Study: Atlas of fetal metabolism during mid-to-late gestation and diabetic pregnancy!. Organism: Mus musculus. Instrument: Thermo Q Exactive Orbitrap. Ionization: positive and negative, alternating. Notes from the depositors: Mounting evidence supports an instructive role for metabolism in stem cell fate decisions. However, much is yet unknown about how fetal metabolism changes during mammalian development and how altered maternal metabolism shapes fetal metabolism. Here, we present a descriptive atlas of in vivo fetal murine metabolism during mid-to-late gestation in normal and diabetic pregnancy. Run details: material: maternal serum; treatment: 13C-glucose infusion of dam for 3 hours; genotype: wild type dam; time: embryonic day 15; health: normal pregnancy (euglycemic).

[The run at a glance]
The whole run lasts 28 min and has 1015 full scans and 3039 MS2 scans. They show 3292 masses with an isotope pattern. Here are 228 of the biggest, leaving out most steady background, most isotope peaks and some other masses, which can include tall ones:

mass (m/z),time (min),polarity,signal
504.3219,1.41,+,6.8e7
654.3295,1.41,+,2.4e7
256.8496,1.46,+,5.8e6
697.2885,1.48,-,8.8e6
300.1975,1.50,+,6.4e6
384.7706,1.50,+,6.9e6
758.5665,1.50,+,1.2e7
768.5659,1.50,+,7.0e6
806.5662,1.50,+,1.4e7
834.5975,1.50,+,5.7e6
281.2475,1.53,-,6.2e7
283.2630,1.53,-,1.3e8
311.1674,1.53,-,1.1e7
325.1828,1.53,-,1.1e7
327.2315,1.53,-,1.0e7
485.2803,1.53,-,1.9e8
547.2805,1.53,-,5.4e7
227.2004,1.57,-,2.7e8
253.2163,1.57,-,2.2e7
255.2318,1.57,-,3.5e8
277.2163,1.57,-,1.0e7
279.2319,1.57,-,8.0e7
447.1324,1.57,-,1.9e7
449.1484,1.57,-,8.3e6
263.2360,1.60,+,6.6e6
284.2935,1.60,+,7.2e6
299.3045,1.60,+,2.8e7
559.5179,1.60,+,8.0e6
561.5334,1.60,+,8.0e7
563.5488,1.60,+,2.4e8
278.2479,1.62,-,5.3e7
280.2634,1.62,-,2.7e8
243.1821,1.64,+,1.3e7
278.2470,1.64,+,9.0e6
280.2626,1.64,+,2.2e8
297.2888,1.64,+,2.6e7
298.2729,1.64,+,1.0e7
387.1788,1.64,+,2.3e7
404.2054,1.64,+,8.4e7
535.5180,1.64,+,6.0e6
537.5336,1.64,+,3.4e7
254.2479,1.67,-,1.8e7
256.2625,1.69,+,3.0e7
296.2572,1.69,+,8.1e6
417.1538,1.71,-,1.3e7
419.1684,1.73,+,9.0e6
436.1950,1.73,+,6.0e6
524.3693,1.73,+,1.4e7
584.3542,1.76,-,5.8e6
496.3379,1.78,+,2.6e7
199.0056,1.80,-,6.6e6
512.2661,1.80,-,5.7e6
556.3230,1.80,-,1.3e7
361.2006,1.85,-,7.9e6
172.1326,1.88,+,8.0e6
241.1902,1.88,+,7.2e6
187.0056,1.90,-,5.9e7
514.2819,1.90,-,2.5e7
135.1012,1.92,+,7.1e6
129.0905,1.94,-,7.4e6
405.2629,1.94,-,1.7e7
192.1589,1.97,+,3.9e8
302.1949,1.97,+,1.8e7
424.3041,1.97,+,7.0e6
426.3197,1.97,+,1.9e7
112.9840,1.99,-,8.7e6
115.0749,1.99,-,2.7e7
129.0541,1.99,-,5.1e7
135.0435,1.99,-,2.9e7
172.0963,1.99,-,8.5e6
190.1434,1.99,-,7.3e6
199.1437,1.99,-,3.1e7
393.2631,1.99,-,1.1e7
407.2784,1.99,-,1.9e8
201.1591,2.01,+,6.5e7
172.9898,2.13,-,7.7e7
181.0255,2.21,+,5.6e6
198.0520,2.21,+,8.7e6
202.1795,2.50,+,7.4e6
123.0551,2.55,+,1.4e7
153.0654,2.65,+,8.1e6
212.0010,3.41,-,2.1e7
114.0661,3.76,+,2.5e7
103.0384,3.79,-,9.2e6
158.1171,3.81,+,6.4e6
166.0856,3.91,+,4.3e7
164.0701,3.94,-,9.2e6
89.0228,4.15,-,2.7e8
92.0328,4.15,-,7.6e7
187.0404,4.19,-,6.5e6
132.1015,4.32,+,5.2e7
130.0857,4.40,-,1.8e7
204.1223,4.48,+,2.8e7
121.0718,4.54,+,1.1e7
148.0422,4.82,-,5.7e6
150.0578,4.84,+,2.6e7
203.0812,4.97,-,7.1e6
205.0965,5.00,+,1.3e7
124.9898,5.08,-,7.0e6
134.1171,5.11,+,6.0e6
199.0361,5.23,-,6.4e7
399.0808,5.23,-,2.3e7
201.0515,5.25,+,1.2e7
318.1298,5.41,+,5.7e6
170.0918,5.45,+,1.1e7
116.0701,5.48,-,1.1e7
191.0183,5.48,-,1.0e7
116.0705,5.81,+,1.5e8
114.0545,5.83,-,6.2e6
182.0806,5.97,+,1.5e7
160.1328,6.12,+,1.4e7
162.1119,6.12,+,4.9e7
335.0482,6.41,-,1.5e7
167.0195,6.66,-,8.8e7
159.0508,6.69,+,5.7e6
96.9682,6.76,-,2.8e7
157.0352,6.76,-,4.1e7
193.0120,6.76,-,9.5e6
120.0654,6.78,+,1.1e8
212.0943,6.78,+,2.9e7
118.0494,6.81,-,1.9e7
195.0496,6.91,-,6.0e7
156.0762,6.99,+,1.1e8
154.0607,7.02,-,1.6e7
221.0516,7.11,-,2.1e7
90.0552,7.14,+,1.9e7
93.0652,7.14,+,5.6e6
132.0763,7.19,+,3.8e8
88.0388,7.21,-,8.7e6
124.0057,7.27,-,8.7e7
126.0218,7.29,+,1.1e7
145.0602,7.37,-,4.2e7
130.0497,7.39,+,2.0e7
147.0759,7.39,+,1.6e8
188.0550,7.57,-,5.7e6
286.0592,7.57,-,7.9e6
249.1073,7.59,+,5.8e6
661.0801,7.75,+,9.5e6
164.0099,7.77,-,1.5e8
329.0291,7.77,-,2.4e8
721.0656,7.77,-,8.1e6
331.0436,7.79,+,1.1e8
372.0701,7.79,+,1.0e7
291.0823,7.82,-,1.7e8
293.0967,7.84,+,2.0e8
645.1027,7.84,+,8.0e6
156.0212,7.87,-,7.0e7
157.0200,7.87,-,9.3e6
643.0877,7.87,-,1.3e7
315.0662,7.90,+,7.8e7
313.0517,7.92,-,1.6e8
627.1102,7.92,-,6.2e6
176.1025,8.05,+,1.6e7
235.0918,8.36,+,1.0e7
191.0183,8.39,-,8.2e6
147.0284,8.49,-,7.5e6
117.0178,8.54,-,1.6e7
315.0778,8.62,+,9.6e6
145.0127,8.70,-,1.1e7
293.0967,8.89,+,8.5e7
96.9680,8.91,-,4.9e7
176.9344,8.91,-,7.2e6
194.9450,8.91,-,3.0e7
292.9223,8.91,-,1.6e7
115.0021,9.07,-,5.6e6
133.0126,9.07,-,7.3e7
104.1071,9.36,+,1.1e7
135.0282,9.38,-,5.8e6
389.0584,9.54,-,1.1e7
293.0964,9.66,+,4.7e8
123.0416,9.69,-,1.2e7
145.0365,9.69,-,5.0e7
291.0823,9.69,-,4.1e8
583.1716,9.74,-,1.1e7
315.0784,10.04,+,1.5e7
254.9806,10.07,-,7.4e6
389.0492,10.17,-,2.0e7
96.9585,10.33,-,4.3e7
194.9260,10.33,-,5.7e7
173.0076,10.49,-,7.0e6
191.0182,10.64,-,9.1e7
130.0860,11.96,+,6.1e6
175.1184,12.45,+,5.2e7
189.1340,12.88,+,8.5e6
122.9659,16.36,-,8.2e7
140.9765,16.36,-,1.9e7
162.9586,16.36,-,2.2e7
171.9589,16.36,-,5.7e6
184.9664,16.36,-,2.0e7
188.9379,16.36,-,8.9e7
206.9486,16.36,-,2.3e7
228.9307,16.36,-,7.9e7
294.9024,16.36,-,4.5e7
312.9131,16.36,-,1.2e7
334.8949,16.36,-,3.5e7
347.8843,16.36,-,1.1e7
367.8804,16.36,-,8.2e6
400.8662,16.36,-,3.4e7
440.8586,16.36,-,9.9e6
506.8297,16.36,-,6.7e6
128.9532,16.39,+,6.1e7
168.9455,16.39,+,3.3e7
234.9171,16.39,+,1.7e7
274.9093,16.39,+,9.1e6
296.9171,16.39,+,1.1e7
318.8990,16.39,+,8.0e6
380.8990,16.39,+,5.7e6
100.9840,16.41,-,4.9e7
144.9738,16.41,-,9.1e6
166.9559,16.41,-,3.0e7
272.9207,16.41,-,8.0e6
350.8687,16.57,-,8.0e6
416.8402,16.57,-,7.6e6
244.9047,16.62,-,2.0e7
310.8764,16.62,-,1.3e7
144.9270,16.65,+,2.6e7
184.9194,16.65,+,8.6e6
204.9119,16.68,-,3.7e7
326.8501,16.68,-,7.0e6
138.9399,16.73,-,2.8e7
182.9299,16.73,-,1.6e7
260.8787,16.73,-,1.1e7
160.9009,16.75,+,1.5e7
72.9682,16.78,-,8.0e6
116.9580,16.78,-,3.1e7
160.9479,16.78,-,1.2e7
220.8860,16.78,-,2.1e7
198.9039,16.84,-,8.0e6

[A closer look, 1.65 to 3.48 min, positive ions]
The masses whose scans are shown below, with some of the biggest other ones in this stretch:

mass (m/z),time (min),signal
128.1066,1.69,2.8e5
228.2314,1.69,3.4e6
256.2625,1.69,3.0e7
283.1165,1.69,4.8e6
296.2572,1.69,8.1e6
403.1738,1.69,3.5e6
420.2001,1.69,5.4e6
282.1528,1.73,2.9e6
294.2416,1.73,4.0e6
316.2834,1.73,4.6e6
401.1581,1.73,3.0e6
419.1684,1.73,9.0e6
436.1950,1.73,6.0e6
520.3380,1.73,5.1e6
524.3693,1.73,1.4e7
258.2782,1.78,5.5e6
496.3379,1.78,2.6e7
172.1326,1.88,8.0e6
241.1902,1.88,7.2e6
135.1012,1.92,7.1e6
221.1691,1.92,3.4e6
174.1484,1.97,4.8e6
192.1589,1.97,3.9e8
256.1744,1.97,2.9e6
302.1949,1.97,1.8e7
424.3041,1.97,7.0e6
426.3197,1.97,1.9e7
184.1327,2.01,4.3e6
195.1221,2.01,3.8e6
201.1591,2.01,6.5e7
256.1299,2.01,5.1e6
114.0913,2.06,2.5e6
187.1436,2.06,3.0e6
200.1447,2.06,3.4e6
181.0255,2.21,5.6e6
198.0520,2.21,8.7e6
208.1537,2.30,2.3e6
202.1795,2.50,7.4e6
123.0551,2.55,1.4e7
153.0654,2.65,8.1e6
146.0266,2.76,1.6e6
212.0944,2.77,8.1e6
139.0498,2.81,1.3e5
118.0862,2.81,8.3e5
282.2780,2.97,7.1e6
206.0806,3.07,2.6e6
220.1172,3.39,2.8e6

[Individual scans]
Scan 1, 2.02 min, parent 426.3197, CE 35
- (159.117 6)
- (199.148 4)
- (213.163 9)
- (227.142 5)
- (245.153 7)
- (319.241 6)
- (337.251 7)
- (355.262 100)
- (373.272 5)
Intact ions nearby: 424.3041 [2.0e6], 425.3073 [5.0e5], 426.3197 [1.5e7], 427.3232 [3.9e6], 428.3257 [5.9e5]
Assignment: [M+NH4]+ of cholic acid (C24H40O5); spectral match. C(C)(CCC(=O)O)C1CCC2C3C(O)CC4CC(O)CCC4(C)C3CC(O)C12C A positional isomer or stereoisomer could give the same spectrum. Class: Steroids and steroid derivatives.
Fragment ions:
373.272: C24H37O3+
355.262: C24H35O2+
337.251: C24H33O+
227.142: C16H19O+
213.163: C16H21+
199.148: C15H19+
159.117: C12H15+

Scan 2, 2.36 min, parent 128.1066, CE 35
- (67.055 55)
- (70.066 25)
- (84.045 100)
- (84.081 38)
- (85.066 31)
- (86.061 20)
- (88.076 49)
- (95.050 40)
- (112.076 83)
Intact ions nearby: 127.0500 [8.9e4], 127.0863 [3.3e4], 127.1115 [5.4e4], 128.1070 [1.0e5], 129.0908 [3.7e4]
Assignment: The ion is C7H14NO+.
Fragment ions:
112.076: C6H10NO+
88.076: C4H10NO+
86.061: C4H8NO+
85.066: C5H9O+
84.081: C5H10N+
84.045: C4H6NO+
70.066: C4H8N+
67.055: C5H7+

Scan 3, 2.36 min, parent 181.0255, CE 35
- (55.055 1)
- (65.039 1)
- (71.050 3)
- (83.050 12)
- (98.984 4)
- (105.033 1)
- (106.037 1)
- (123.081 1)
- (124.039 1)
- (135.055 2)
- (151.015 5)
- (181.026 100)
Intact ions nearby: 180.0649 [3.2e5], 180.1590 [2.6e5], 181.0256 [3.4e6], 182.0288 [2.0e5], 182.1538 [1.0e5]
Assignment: The ion is C5H10O5P+.
Fragment ions:
181.026: precursor
151.015: C4H8O4P+
98.984: H4O4P+
83.050: C5H7O+
71.050: C4H7O+
65.039: C5H5+
55.055: C4H7+
Chance of each structure for C5H9O5P [M+H]+:
O=P12OCC(CO)(CO1)CO2 (0.31)
O=P1(O)OCC2(COC2)CO1 (in silico) (0.06)
none of these (0.63)

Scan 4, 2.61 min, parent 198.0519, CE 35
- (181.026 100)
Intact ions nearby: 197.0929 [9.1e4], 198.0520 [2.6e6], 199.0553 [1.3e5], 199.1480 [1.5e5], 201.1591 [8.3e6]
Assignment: The ion is C5H13NO5P+. Class: Organic phosphoric acids and derivatives.
Fragment ions:
181.026: C5H10O5P+
Chance of each structure for C5H9O5P [M+NH4]+:
O=P12OCC(CO)(CO1)CO2 (0.27)
none of these (0.73)

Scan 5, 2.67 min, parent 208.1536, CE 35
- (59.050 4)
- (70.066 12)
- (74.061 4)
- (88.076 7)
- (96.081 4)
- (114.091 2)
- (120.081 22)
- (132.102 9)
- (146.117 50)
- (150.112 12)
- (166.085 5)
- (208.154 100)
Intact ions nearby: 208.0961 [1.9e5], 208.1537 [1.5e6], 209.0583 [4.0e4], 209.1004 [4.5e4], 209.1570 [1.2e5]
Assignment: The ion is C9H22NO4+.
Fragment ions:
208.154: precursor
150.112: C6H16NO3+
146.117: C7H16NO2+
132.102: C6H14NO2+
120.081: C8H10N+
114.091: C6H12NO+
96.081: C6H10N+
88.076: C4H10NO+
74.061: C3H8NO+
70.066: C4H8N+
59.050: C3H7O+
Chance of each structure for C9H22NO4 [M]+:
tris(2-hydroxyethyl)-(2-hydroxypropyl)azanium, CC(O)C[N+](CCO)(CCO)CCO (0.19)
none of these (0.81)

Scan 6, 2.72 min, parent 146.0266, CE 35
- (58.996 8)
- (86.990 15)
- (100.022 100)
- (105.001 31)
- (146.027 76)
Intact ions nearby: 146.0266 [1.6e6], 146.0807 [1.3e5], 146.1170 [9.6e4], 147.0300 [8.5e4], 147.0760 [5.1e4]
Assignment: The ion is C5H8NO2S+. Class: Carboxylic acids and derivatives.
Fragment ions:
146.027: precursor
105.001: C3H5O2S+
100.022: C4H6NS+
86.990: C3H3OS+
58.996: C2H3S+

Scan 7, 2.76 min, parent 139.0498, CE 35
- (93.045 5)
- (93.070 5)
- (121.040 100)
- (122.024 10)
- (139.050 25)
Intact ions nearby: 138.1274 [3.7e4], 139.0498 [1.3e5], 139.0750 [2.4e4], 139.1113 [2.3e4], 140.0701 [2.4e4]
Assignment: Likely formula C6H6N2O2 ([M+H]+, ion C6H7N2O2+).
Fragment ions:
139.050: precursor
122.024: C6H4NO2+
121.040: C6H5N2O+
93.045: C5H5N2+
Chance of each structure for C6H6N2O2 [M+H]+:
Urocanic acid, O=C(O)C=Cc1cnc[nH]1 (0.49)
2-aminonicotinic acid, Nc1ncccc1C(=O)O (0.08)
none of these (0.43)

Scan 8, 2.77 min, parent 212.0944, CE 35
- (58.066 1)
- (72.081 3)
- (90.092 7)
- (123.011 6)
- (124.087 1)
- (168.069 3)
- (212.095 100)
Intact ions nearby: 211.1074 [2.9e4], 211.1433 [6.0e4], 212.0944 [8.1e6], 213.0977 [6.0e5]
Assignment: The ion is C7H18NO4S+. Class: Organic sulfonic acids and derivatives.
Fragment ions:
212.095: precursor
168.069: C5H14NO3S+
123.011: C3H7O3S+
90.092: C4H12NO+
72.081: C4H10N+
58.066: C3H8N+

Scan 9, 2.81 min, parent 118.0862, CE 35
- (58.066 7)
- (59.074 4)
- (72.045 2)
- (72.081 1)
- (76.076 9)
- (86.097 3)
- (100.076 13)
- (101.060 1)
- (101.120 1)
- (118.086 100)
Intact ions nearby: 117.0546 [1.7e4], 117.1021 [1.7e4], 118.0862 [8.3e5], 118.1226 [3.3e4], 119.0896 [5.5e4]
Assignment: The ion is C5H12NO2+. Class: Carboxylic acids and derivatives.
Fragment ions:
118.086: precursor
101.060: C5H9O2+
100.076: C5H10NO+
76.076: C3H10NO+
72.081: C4H10N+
72.045: C3H6NO+
58.066: C3H8N+

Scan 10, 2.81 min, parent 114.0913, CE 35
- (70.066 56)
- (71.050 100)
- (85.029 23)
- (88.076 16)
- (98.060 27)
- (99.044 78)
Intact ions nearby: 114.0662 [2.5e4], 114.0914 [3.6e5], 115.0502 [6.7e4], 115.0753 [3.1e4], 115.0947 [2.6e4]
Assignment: The ion is C6H12NO+.
Fragment ions:
98.060: C5H8NO+
88.076: C4H10NO+
71.050: C4H7O+
70.066: C4H8N+

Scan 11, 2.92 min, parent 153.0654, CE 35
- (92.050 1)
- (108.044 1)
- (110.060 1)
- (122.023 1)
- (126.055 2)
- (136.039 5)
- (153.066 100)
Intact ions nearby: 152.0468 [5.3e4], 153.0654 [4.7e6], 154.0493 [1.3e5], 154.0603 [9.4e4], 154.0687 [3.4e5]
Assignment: C7H8N2O2, seen as [M+H]+; assigned to N1-Methyl-2-pyridone-5-carboxamide, Cn1cc(C(N)=O)ccc1=O. Class: Pyridines and derivatives.
Fragment ions:
153.066: precursor
136.039: C7H6NO2+
126.055: C6H8NO2+
122.023: C6H4NO2+
110.060: C6H8NO+
108.044: C6H6NO+
92.050: C6H6N+
Chance of each structure for C7H8N2O2 [M+H]+:
N1-Methyl-2-pyridone-5-carboxamide, Cn1cc(C(N)=O)ccc1=O (0.95)
none of these (0.05)

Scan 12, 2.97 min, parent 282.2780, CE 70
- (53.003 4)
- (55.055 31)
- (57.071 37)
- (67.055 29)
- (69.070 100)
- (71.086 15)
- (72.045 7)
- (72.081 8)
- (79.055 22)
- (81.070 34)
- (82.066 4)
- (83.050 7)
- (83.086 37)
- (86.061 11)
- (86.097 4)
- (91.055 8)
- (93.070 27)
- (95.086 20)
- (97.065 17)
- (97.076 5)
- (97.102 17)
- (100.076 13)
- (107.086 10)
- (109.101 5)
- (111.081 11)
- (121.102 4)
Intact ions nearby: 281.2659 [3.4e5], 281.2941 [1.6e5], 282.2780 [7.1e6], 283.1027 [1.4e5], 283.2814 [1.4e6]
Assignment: The ion is C18H36NO+.
Fragment ions:
121.102: C9H13+
111.081: C7H11O+
109.101: C8H13+
107.086: C8H11+
100.076: C5H10NO+
97.102: C7H13+
97.065: C6H9O+
95.086: C7H11+
93.070: C7H9+
91.055: C7H7+
86.097: C5H12N+
86.061: C4H8NO+
83.086: C6H11+
83.050: C5H7O+
82.066: C5H8N+
81.070: C6H9+
79.055: C6H7+
72.081: C4H10N+
72.045: C3H6NO+
71.086: C5H11+
69.070: C5H9+
67.055: C5H7+
57.071: C4H9+
55.055: C4H7+
53.003: C3HO+

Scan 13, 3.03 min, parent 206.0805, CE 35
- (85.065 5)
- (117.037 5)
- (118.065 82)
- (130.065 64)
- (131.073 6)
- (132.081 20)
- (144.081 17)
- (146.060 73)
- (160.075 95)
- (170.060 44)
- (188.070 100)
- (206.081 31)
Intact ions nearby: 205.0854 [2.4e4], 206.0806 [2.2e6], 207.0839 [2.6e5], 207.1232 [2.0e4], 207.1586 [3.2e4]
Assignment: [M+H]+, C11H11NO3, O=C(O)C(O)Cc1c[nH]c2ccccc12, Indolelactic acid [level 2]. Compound class: Organoheterocyclic compounds / Indoles and derivatives.
Fragment ions:
206.081: precursor
188.070: C11H10NO2+
170.060: C11H8NO+
160.075: C10H10NO+
146.060: C9H8NO+
144.081: C10H10N+
132.081: C9H10N+ (*Cc1c[nH]c2ccccc12)
130.065: C9H8N+ indolylmethyl (quinolinium)
118.065: C8H8N+ (*c1c[nH]c2ccccc12)

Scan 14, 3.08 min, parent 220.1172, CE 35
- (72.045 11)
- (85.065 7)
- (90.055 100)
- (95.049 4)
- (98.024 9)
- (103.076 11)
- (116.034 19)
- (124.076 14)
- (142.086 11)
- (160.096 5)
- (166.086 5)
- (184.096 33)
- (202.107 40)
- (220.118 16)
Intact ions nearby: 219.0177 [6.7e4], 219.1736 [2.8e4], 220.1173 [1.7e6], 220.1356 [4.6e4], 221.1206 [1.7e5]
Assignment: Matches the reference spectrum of pantothenic acid. Formula C9H17NO5, ion [M+H]+, structure CC(C)(CO)C(O)C(=O)NCCC(=O)O. Isomers are not excluded. (Organic oxygen compounds / Organooxygen compounds).
Fragment ions:
220.118: precursor
202.107: C9H16NO4+
184.096: C9H14NO3+
166.086: C9H12NO2+
160.096: C7H14NO3+ (*CNC(=O)C(O)C(C)(C)CO)
142.086: C7H12NO2+
124.076: C7H10NO+
116.034: C4H6NO3+ (*C(=O)NCCC(=O)O)
103.076: C5H11O2+ (*C(O)C(C)(C)CO)
98.024: C4H4NO2+
95.049: C6H7O+
90.055: C3H8NO2+
85.065: C5H9O+
72.045: C3H6NO+

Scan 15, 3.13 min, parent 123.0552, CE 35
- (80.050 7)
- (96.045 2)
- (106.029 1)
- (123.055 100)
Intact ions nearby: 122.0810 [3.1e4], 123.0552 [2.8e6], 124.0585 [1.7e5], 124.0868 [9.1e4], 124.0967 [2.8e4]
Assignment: C6H6N2O, seen as [M+H]+; assigned to Nicotinamide, NC(=O)c1cccnc1. Class: Pyridines and derivatives.
Fragment ions:
123.055: precursor
106.029: C6H4NO+
96.045: C5H6NO+
80.050: C5H6N+
Chance of each structure for C6H6N2O [M+H]+:
Nicotinamide, NC(=O)c1cccnc1 (0.91)
none of these (0.09)

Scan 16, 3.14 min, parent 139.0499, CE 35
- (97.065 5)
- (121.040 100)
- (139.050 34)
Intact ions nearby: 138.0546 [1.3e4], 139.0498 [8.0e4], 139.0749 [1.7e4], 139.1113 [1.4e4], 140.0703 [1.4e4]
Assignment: Likely formula C6H6N2O2 ([M+H]+, ion C6H7N2O2+).
Fragment ions:
139.050: precursor
121.040: C6H5N2O+
Chance of each structure for C6H6N2O2 [M+H]+:
Urocanic acid, O=C(O)C=Cc1cnc[nH]1 (0.49)
2-aminonicotinic acid, Nc1ncccc1C(=O)O (0.08)
none of these (0.43)

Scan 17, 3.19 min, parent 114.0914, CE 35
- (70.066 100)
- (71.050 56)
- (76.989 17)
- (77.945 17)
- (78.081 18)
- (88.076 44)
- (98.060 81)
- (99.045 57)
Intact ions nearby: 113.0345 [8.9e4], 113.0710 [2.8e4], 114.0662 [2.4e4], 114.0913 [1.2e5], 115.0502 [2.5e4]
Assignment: The ion is C6H12NO+.
Fragment ions:
98.060: C5H8NO+
88.076: C4H10NO+
71.050: C4H7O+
70.066: C4H8N+

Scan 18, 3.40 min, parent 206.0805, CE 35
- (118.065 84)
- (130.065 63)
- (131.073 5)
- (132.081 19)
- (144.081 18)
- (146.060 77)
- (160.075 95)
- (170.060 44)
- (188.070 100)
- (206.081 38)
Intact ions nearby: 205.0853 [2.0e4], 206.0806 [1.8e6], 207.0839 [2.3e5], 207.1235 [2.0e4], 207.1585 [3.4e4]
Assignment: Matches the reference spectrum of Indolelactic acid. Formula C11H11NO3, ion [M+H]+, structure O=C(O)C(O)Cc1c[nH]c2ccccc12. Class: Organoheterocyclic compounds / Indoles and derivatives.
Fragment ions:
206.081: precursor
188.070: C11H10NO2+
170.060: C11H8NO+
160.075: C10H10NO+
146.060: C9H8NO+
144.081: C10H10N+
132.081: C9H10N+ (*Cc1c[nH]c2ccccc12)
130.065: C9H8N+ indolylmethyl (quinolinium)
118.065: C8H8N+ (*c1c[nH]c2ccccc12)

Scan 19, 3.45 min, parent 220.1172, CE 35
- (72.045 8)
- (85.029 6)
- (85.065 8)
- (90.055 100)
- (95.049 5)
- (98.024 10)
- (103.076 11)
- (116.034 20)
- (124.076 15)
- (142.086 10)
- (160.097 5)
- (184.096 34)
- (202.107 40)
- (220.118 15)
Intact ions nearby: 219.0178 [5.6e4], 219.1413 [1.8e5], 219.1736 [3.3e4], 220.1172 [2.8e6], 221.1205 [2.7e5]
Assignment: Putatively pantothenic acid (C9H17NO5, [M+H]+): CC(C)(CO)C(O)C(=O)NCCC(=O)O. Belongs to Organic oxygen compounds > Organooxygen compounds.
Fragment ions:
220.118: precursor
202.107: C9H16NO4+
184.096: C9H14NO3+
160.097: C7H14NO3+ (*CNC(=O)C(O)C(C)(C)CO)
142.086: C7H12NO2+
124.076: C7H10NO+
116.034: C4H6NO3+ (*C(=O)NCCC(=O)O)
103.076: C5H11O2+ (*C(O)C(C)(C)CO)
98.024: C4H4NO2+
95.049: C6H7O+
90.055: C3H8NO2+
85.065: C5H9O+
72.045: C3H6NO+

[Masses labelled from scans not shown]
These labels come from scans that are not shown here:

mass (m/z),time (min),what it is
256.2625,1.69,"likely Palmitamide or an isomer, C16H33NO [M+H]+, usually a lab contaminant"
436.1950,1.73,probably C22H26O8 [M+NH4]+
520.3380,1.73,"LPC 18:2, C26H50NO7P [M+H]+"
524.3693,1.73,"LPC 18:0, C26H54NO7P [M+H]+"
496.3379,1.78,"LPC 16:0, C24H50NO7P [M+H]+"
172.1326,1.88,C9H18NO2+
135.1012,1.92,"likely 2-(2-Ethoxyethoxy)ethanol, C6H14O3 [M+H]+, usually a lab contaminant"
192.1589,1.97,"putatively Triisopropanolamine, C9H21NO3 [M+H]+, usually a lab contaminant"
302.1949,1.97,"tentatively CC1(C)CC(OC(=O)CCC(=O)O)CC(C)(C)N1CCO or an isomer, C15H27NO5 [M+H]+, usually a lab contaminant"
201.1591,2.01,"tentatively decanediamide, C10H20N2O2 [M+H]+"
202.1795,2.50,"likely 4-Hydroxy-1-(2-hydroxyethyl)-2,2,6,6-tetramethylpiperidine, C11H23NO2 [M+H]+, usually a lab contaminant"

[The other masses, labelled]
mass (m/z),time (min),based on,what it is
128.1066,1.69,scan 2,C7H14NO+
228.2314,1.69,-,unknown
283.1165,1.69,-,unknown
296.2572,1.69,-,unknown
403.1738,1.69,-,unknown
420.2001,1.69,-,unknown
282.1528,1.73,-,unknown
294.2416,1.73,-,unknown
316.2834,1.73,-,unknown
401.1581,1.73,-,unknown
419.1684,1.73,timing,probably [M+H]+ of the molecule that gives 436.1950 (C22H26O8)
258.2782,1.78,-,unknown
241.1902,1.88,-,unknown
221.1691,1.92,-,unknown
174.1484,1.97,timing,"probably [M+H-H2O]+ of the molecule that gives 192.1589 (putatively Triisopropanolamine), usually a lab contaminant"
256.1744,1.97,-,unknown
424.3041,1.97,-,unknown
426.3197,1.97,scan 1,"putatively cholic acid, C24H40O5 [M+NH4]+"
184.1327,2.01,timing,probably [M+H-NH3]+ of the molecule that gives 201.1591 (tentatively decanediamide)
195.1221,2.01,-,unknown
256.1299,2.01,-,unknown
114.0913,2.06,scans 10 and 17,C6H12NO+
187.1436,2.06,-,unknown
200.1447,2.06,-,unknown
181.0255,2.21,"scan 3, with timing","C5H10O5P+, probably an in-source fragment of the molecule that gives 198.0520 (C5H13NO5P+)"
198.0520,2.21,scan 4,C5H13NO5P+
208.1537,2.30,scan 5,C9H22NO4+
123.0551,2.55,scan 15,"Nicotinamide, C6H6N2O [M+H]+"
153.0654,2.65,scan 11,"N1-Methyl-2-pyridone-5-carboxamide, C7H8N2O2 [M+H]+"
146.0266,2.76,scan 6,C5H8NO2S+
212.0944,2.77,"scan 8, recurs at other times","C7H18NO4S+ (perhaps background, or a peak's tail)"
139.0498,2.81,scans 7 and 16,probably C6H6N2O2 [M+H]+
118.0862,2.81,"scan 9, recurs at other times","C5H12NO2+ (perhaps background, or a peak's tail)"
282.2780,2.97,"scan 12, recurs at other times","C18H36NO+ (perhaps background, or a peak's tail)"
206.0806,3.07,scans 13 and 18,"putatively Indolelactic acid, C11H11NO3 [M+H]+"
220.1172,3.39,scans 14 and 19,"putatively pantothenic acid, C9H17NO5 [M+H]+"

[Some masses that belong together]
- At 1.73 min, 2 masses probably come from one molecule, C22H26O8: 436.1950 [M+NH4]+ and 419.1684 [M+H]+.
- At 1.97 min, 2 masses probably come from one molecule, putatively Triisopropanolamine (C9H21NO3), usually a lab contaminant: 192.1589 [M+H]+ and 174.1484 [M+H-H2O]+.
- At 2.01 min, 2 masses probably come from one molecule, tentatively decanediamide (C10H20N2O2): 201.1591 [M+H]+ and 184.1327 [M+H-NH3]+.